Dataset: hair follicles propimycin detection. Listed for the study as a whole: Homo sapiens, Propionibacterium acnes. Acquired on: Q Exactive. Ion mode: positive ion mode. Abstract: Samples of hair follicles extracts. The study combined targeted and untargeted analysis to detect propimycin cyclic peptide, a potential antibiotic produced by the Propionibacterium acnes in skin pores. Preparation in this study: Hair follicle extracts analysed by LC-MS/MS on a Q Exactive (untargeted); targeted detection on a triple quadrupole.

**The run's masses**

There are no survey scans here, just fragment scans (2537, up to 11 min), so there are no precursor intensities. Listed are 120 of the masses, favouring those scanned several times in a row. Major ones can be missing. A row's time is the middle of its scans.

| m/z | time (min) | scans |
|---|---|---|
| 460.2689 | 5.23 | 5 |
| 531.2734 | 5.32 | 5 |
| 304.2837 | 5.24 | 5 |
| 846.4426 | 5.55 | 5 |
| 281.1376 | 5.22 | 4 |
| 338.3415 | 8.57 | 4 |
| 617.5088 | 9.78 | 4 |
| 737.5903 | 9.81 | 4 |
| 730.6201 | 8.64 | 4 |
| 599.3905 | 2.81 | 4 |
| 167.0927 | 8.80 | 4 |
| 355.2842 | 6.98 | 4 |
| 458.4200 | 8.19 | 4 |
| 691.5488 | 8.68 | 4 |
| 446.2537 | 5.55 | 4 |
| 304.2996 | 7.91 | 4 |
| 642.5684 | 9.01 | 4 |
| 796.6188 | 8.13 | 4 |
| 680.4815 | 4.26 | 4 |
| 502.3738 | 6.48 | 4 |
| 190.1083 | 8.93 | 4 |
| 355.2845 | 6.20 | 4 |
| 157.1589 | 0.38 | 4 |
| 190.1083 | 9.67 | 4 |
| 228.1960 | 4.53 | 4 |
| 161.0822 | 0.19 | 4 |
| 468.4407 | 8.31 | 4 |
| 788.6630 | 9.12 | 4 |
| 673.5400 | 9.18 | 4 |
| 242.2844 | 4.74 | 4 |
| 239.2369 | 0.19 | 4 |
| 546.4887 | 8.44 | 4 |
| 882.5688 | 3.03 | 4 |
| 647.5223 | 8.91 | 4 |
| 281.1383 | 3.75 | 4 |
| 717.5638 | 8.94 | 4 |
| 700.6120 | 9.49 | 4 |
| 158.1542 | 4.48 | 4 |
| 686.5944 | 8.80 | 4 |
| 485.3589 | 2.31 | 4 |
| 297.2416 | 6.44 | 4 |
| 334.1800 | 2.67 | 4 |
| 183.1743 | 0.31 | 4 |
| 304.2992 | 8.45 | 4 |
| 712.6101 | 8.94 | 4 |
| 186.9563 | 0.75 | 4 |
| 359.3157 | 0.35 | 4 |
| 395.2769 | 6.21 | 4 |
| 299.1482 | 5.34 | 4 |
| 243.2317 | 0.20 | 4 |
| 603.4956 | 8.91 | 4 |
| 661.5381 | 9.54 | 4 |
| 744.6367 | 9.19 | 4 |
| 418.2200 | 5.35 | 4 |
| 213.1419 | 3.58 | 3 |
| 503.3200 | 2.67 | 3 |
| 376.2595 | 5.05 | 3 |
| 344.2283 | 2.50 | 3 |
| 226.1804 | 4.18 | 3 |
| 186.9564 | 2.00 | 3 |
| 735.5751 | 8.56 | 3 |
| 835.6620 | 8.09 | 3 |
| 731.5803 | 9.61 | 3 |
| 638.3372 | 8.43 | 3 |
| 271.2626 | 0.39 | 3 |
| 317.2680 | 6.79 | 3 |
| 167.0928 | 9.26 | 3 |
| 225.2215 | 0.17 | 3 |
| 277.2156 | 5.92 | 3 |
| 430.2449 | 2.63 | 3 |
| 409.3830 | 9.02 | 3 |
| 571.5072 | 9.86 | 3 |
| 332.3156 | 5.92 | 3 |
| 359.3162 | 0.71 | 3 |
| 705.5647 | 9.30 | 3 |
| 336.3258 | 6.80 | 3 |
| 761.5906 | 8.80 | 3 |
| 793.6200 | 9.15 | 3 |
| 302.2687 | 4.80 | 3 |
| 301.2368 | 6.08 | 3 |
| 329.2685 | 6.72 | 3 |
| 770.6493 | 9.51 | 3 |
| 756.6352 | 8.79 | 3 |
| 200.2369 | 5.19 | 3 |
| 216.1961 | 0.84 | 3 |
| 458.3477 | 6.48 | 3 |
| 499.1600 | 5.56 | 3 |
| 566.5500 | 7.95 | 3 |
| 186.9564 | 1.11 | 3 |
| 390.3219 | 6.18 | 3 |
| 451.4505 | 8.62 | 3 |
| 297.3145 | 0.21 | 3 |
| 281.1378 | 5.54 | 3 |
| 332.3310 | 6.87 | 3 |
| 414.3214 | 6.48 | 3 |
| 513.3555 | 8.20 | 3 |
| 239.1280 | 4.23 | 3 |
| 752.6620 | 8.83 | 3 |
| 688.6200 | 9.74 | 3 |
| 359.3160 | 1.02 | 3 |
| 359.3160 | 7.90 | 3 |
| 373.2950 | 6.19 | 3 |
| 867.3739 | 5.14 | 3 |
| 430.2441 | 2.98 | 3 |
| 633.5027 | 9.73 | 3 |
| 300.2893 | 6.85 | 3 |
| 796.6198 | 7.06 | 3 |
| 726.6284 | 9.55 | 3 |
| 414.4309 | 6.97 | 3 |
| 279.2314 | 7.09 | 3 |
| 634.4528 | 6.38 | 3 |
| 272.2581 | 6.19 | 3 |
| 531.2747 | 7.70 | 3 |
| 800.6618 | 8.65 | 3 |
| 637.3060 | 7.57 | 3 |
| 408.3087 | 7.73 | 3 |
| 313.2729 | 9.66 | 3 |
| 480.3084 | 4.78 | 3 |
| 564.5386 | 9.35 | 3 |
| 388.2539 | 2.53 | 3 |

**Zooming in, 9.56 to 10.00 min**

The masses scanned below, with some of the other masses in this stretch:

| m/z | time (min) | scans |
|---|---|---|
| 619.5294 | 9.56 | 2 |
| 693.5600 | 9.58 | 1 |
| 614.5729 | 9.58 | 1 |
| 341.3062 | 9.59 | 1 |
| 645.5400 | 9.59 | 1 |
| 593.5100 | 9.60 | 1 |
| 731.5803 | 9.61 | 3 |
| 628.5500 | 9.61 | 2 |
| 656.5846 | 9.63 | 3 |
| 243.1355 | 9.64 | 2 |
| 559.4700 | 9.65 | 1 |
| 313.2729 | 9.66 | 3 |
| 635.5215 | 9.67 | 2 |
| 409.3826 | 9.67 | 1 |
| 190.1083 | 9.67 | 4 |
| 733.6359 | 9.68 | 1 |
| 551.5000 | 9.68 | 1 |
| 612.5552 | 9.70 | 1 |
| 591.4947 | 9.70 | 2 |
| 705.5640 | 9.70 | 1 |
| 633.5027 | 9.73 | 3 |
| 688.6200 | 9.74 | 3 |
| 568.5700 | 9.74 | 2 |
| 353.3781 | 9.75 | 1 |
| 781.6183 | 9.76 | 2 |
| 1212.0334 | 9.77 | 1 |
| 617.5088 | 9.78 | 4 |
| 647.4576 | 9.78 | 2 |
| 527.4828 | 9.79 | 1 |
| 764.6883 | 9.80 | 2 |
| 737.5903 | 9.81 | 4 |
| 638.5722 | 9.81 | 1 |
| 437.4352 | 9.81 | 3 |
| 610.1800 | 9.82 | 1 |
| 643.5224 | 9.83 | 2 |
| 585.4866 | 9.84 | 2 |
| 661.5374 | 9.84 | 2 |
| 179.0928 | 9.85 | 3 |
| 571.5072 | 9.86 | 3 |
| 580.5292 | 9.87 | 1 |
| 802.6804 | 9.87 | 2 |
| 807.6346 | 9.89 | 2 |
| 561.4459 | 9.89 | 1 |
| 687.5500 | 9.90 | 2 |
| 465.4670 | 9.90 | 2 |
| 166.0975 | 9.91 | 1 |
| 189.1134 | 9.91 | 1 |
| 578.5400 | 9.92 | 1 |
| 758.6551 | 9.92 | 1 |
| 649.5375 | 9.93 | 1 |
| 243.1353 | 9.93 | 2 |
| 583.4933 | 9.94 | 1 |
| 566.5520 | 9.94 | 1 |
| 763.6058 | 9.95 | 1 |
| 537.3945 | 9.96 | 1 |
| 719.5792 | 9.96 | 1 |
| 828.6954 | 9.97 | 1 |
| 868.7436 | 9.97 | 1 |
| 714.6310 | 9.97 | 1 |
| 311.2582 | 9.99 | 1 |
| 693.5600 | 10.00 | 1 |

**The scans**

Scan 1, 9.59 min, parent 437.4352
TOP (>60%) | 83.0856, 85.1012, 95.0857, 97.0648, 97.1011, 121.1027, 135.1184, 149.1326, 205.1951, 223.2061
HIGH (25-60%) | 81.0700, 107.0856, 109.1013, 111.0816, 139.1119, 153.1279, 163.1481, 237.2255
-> Low-mass fragments fit 149.1326 C11H17+, 97.1011 C7H13+, 95.0857 C7H11+, 85.1012 C6H13+, 83.0856 C6H11+. Tentative formulas, best first: C29H57O2+ 0.47. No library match.

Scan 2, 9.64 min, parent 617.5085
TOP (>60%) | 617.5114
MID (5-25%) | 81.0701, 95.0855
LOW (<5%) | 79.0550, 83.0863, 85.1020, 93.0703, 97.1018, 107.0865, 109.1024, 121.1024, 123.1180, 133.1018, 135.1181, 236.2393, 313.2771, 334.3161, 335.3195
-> Tentative composition C37H70NaO5+. Another ion of the same compound would help confirm this.

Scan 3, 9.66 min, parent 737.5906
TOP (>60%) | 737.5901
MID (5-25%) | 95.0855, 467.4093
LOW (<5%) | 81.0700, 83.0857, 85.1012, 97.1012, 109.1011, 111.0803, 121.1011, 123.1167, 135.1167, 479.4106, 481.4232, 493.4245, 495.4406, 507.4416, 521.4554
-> Tentative formulas, best first: C44H81O8+ 0.66; C42H82NaO8+ 0.10. If right, neutral C44H80O8, [M+H]+. Assuming C44H81O8+: fragment formulas: 467.4093 C29H55O4+, 109.1011 C8H13+, 95.0855 C7H11+. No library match.

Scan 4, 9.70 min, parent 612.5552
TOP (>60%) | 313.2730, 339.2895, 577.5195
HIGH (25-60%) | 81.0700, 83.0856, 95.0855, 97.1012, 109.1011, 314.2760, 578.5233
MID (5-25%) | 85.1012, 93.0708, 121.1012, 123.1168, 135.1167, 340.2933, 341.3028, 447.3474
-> diacylglycerol; DG 16:0_18:1; C37H70O5; [M+NH4]+.

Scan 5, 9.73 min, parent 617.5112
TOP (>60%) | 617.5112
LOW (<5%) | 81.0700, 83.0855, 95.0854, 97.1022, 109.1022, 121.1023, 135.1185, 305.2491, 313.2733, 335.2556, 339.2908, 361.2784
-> Tentative composition C37H70NaO5+.

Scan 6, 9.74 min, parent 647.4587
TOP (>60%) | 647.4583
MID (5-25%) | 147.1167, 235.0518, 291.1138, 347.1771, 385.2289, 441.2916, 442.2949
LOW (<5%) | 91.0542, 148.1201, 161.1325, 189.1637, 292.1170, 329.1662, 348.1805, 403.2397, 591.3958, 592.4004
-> Precursor loses C4H8 to 591.3958. Tentatively Irgafos 168, CC(C)(C)c1ccc(OP(Oc2ccc(C(C)(C)C)cc2C(C)(C)C)Oc2ccc(C(C)(C)C)cc2C(C)(C)C)c(C(C)(C)C)c1 (C42H63O3P, [M+H]+). (p = 0.60). Class: Benzene and substituted derivatives.
Possible structures for C42H63O3P [M+H]+ (probability):
Irgafos 168, CC(C)(C)c1ccc(OP(Oc2ccc(C(C)(C)C)cc2C(C)(C)C)Oc2ccc(C(C)(C)C)cc2C(C)(C)C)c(C(C)(C)C)c1 0.60
tris(3,5-ditert-butylphenyl) phosphite, CC(C)(C)c1cc(OP(Oc2cc(C(C)(C)C)cc(C(C)(C)C)c2)Oc2cc(C(C)(C)C)cc(C(C)(C)C)c2)cc(C(C)(C)C)c1 0.04
something else 0.36

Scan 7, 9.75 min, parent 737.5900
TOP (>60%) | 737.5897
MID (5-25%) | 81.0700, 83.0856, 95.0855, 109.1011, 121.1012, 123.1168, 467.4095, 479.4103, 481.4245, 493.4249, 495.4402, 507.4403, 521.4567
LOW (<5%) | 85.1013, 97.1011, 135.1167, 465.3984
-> Low-mass fragments fit 109.1011 C8H13+, 95.0855 C7H11+, 85.1013 C6H13+, 83.0856 C6H11+, 81.0700 C6H9+. Tentative formulas, best first: C42H82NaO8+ 0.20. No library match.

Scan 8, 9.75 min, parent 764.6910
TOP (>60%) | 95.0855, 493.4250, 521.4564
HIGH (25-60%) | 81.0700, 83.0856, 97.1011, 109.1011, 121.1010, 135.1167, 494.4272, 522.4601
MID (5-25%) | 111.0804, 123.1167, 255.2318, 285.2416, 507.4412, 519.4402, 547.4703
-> Low-mass fragments fit 109.1011 C8H13+, 97.1011 C7H13+, 95.0855 C7H11+, 83.0856 C6H11+, 81.0700 C6H9+. No confident formula. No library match.

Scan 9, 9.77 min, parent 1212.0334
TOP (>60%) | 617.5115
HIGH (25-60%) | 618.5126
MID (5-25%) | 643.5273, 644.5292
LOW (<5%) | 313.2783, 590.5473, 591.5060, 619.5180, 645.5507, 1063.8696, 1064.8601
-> Elutes with scan 4, and the two masses fit one molecule, C37H70O5, as [M+NH4]+ there and [2M+Na]+ here. So this ion is probably C74H140NaO10+.

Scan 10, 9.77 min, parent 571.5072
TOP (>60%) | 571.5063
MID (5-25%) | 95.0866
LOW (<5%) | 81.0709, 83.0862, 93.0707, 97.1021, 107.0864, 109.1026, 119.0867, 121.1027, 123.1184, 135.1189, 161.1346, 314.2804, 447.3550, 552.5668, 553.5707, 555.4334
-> Tentative composition C36H68NaO3+. Another ion of the same compound would help confirm this.

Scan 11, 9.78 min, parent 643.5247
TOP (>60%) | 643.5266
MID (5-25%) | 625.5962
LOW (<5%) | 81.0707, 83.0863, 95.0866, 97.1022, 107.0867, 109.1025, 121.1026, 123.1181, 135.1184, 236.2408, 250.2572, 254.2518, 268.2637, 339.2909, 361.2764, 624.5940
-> Ion formula C39H72NaO5+; adduct and structure open. This scan alone may not settle the call.

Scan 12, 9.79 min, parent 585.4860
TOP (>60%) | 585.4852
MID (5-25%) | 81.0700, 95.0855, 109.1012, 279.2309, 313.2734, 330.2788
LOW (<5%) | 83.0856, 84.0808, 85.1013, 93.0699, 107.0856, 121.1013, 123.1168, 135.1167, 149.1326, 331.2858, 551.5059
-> Low-mass fragments fit 109.1012 C8H13+, 107.0856 C8H11+, 95.0855 C7H11+, 93.0699 C7H9+, 81.0700 C6H9+. No confident formula. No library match.

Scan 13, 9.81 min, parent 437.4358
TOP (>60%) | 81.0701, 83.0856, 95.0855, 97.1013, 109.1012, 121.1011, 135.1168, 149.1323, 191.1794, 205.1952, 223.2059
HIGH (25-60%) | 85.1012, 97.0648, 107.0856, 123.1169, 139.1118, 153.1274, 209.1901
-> Tentative formulas, best first: C29H57O2+ 0.81. Assuming C29H57O2+: peaks explained: 223.2059 C15H27O+, 205.1952 C15H25+, 149.1323 C11H17+, 97.1013 C7H13+, 95.0855 C7H11+, 83.0856 C6H11+. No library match.

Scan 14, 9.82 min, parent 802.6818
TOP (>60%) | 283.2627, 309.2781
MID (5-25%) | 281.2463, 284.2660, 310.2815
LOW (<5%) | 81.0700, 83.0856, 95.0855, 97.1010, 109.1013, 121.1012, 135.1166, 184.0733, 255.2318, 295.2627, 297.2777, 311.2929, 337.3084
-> Tentative composition C46H92NO9+. (p = 0.71).
Possible structures for C46H88O9 [M+NH4]+ (probability):
CCCCCCCCC=CCCCCCCCC(=O)OCCOCCOCCOCCOCCOCCOC(=O)CCCCCCCCCCCCCCC (in silico) 0.19
something else 0.81

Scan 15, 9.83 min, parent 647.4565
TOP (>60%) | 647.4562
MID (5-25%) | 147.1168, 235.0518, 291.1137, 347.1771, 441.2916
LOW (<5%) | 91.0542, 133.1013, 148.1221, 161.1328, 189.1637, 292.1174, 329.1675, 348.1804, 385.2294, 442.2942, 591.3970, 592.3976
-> Fragments: 591.3970 C38H56O3P+, 347.1771 C20H28O3P+, 291.1137 C16H20O3P+, 235.0518 C12H12O3P+, 189.1637 C14H21+, 147.1168 C11H15+. Tentatively Irgafos 168, CC(C)(C)c1ccc(OP(Oc2ccc(C(C)(C)C)cc2C(C)(C)C)Oc2ccc(C(C)(C)C)cc2C(C)(C)C)c(C(C)(C)C)c1 (C42H63O3P, [M+H]+). (p = 0.60). Class: Benzene and substituted derivatives.
Possible structures for C42H63O3P [M+H]+ (probability):
Irgafos 168, CC(C)(C)c1ccc(OP(Oc2ccc(C(C)(C)C)cc2C(C)(C)C)Oc2ccc(C(C)(C)C)cc2C(C)(C)C)c(C(C)(C)C)c1 0.60
tris(3,5-ditert-butylphenyl) phosphite, CC(C)(C)c1cc(OP(Oc2cc(C(C)(C)C)cc(C(C)(C)C)c2)Oc2cc(C(C)(C)C)cc(C(C)(C)C)c2)cc(C(C)(C)C)c1 0.04
something else 0.36

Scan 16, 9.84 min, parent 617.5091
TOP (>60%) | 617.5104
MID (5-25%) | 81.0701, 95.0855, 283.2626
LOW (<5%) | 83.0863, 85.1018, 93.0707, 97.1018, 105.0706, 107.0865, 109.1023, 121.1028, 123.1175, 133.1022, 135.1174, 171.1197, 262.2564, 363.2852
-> Tentative composition C37H70NaO5+.

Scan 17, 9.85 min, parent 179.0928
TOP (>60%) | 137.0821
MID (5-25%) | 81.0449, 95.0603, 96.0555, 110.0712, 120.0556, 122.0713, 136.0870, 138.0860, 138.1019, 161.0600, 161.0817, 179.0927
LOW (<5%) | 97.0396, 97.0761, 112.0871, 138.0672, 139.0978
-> Precursor loses C2H2O to 137.0821. C8H11N4O+; most likely C8H10N4O as [M+H]+. No structure assigned. (p = 0.83)

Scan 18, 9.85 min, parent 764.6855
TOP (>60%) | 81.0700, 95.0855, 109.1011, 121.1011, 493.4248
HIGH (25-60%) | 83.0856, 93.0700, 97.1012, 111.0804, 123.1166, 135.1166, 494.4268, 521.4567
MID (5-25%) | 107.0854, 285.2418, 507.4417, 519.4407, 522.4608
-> Low-mass fragments fit 109.1011 C8H13+, 97.1012 C7H13+, 95.0855 C7H11+, 83.0856 C6H11+, 81.0700 C6H9+. No confident formula. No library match.

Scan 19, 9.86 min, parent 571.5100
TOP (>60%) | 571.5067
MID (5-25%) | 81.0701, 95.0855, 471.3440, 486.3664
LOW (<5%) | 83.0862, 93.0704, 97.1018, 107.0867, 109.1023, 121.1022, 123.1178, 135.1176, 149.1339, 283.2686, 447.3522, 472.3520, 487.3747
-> Low-mass fragments fit 97.1018 C7H13+, 95.0855 C7H11+, 93.0704 C7H9+, 83.0862 C6H11+, 81.0701 C6H9+. No confident formula. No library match.

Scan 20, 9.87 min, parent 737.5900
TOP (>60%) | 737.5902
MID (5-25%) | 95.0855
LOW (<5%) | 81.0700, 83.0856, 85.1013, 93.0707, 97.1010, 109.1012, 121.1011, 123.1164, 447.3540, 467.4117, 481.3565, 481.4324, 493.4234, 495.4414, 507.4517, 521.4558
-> Low-mass fragments fit 109.1012 C8H13+, 97.1010 C7H13+, 95.0855 C7H11+, 83.0856 C6H11+, 81.0700 C6H9+. No confident formula. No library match.

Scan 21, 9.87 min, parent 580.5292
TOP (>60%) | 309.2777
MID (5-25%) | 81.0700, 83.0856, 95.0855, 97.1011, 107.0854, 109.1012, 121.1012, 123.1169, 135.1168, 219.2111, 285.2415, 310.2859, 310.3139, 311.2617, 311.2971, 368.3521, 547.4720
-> Assigned ions: 309.2777 C20H37O2+, 95.0855 C7H11+, 83.0856 C6H11+, 81.0700 C6H9+. Tentative composition C36H70NO4+. (p = 0.78).
Possible structures for C36H66O4 [M+NH4]+ (probability):
CCCCCCCC=CCCCCCCC(=O)OC(C)C(C)OC(=O)CCCCCCC=CCCCCCCC 0.15
[(Z)-octadec-9-enoyl] (Z)-octadec-9-eneperoxoate, CCCCCCCCC=CCCCCCCCC(=O)OOC(=O)CCCCCCCC=CCCCCCCCC 0.12
3-[(E)-hexadec-9-enoyl]oxybutan-2-yl (E)-hexadec-9-enoate, CCCCCCC=CCCCCCCCC(=O)OC(C)C(C)OC(=O)CCCCCCCC=CCCCCCC 0.08
something else 0.65

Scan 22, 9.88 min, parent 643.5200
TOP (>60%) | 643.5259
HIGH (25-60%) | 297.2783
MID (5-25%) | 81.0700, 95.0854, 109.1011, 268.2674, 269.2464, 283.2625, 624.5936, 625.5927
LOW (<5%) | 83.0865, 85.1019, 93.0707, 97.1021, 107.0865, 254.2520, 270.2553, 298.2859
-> Low-mass fragments fit 109.1011 C8H13+, 95.0854 C7H11+, 93.0707 C7H9+, 85.1019 C6H13+, 81.0700 C6H9+. Tentative formulas, best first: C43H67N2O2+ 0.10. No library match.

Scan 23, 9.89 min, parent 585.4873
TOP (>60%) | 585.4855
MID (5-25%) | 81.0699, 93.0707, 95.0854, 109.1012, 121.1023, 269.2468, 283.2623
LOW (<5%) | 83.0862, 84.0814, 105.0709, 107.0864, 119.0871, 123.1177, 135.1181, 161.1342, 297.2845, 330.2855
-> Low-mass fragments fit 109.1012 C8H13+, 107.0864 C8H11+, 95.0854 C7H11+, 93.0707 C7H9+, 81.0699 C6H9+. No confident formula. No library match.

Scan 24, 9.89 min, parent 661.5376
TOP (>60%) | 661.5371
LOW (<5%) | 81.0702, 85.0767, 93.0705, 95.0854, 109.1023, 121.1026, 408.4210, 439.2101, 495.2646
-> Tentative composition C39H74NaO6+. Another ion of the same compound would help confirm this.

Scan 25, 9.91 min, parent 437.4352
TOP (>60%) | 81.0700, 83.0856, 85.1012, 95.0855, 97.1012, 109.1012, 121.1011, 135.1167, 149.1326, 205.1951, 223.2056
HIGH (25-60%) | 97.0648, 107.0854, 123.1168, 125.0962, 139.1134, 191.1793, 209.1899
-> Tentative formulas, best first: C29H57O2+ 0.76. Assuming C29H57O2+: assigned ions: 223.2056 C15H27O+, 205.1951 C15H25+, 83.0856 C6H11+. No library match.

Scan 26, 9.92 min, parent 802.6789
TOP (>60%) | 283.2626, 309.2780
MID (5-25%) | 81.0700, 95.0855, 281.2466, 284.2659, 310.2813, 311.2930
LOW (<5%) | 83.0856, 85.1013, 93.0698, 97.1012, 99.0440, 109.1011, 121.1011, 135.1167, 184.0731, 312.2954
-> Tentative composition C46H92NO9+. (p = 0.71).
Possible structures for C46H88O9 [M+NH4]+ (probability):
CCCCCCCCC=CCCCCCCCC(=O)OCCOCCOCCOCCOCCOCCOC(=O)CCCCCCCCCCCCCCC (in silico) 0.19
something else 0.81

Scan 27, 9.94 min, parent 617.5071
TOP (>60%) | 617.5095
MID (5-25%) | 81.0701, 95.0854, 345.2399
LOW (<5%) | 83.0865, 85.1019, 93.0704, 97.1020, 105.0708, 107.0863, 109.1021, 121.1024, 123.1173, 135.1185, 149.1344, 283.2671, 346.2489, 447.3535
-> Tentative composition C37H70NaO5+.

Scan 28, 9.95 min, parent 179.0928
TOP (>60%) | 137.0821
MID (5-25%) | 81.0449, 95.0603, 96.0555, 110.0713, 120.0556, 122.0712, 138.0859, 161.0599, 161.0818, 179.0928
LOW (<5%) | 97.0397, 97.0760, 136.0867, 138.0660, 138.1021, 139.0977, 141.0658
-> Precursor loses C2H2O to 137.0821. C8H11N4O+; most likely C8H10N4O as [M+H]+. No structure assigned. (p = 0.83)

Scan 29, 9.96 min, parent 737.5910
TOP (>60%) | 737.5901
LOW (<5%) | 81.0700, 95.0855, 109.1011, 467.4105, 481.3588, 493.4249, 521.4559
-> Assigned product ions: 521.4559 C33H61O4+, 493.4249 C31H57O4+, 467.4105 C29H55O4+, 95.0855 C7H11+. Tentative composition C44H81O8+. (p = 0.68)

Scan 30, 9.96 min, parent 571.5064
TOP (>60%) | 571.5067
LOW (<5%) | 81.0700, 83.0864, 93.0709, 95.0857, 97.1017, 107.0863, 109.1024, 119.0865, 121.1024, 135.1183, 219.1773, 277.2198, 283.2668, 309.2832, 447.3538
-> Tentative composition C36H68NaO3+. Another ion of the same compound would help confirm this.

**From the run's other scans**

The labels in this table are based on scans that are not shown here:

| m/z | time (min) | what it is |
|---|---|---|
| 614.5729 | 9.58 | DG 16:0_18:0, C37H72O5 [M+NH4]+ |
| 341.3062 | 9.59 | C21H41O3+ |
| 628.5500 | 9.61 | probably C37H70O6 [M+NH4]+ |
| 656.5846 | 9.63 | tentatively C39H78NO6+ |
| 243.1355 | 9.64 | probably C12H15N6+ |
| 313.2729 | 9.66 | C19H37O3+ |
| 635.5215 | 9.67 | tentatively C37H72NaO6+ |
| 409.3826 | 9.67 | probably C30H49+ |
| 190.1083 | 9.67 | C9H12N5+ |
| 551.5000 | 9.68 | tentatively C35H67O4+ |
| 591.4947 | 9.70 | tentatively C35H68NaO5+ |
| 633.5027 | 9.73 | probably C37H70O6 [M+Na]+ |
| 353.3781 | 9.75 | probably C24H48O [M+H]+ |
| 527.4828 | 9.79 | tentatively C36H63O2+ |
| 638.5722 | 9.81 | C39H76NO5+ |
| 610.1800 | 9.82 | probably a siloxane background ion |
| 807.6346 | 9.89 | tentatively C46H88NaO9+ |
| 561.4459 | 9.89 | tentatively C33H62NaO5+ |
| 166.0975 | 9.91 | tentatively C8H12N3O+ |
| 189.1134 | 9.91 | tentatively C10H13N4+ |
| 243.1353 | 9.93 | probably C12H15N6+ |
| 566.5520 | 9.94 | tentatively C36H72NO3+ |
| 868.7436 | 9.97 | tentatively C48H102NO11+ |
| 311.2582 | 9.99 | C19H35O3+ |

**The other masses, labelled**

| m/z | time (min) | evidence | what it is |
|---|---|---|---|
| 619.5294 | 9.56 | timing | probably [M+Na]+ of the molecule that gives 614.5729 (DG 16:0_18:0) |
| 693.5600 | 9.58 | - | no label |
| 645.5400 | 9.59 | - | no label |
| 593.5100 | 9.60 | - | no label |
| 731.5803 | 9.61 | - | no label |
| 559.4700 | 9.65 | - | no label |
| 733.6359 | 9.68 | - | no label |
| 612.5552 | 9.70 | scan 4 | DG 16:0_18:1, C37H70O5 [M+NH4]+ |
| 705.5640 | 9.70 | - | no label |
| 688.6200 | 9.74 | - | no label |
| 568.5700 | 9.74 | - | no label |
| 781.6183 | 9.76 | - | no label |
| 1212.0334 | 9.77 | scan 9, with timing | probably [2M+Na]+ of the molecule that gives 612.5552 (DG 16:0_18:1) |
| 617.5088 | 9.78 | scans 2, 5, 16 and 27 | tentatively C37H70NaO5+ |
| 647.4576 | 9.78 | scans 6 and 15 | tentatively Irgafos 168, C42H63O3P [M+H]+, usually a lab contaminant |
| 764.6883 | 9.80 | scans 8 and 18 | no label |
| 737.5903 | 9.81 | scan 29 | tentatively C44H81O8+ |
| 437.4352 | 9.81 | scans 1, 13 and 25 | no label |
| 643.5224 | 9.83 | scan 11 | probably C39H72NaO5+ |
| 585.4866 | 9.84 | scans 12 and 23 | no label |
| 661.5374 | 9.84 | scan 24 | tentatively C39H74NaO6+ |
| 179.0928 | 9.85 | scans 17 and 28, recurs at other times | probably C8H10N4O [M+H]+ (perhaps background, or a peak's tail) |
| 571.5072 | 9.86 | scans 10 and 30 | tentatively C36H68NaO3+ |
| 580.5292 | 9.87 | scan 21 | tentatively C36H70NO4+ |
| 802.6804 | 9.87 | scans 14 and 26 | tentatively C46H92NO9+ |
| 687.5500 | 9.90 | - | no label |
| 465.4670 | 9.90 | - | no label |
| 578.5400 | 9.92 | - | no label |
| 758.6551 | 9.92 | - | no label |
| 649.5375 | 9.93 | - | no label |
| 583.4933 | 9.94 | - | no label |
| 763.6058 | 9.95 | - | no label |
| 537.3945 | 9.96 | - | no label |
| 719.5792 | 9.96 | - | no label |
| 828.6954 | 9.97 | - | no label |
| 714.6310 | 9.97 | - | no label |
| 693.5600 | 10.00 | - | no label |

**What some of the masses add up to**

- At 9.58 min, 2 masses probably come from one molecule, DG 16:0_18:0 (C37H72O5): 614.5729 [M+NH4]+ and 619.5294 [M+Na]+.
- At 9.70 min, 2 masses probably come from one molecule, DG 16:0_18:1 (C37H70O5): 612.5552 [M+NH4]+ and 1212.0334 [2M+Na]+.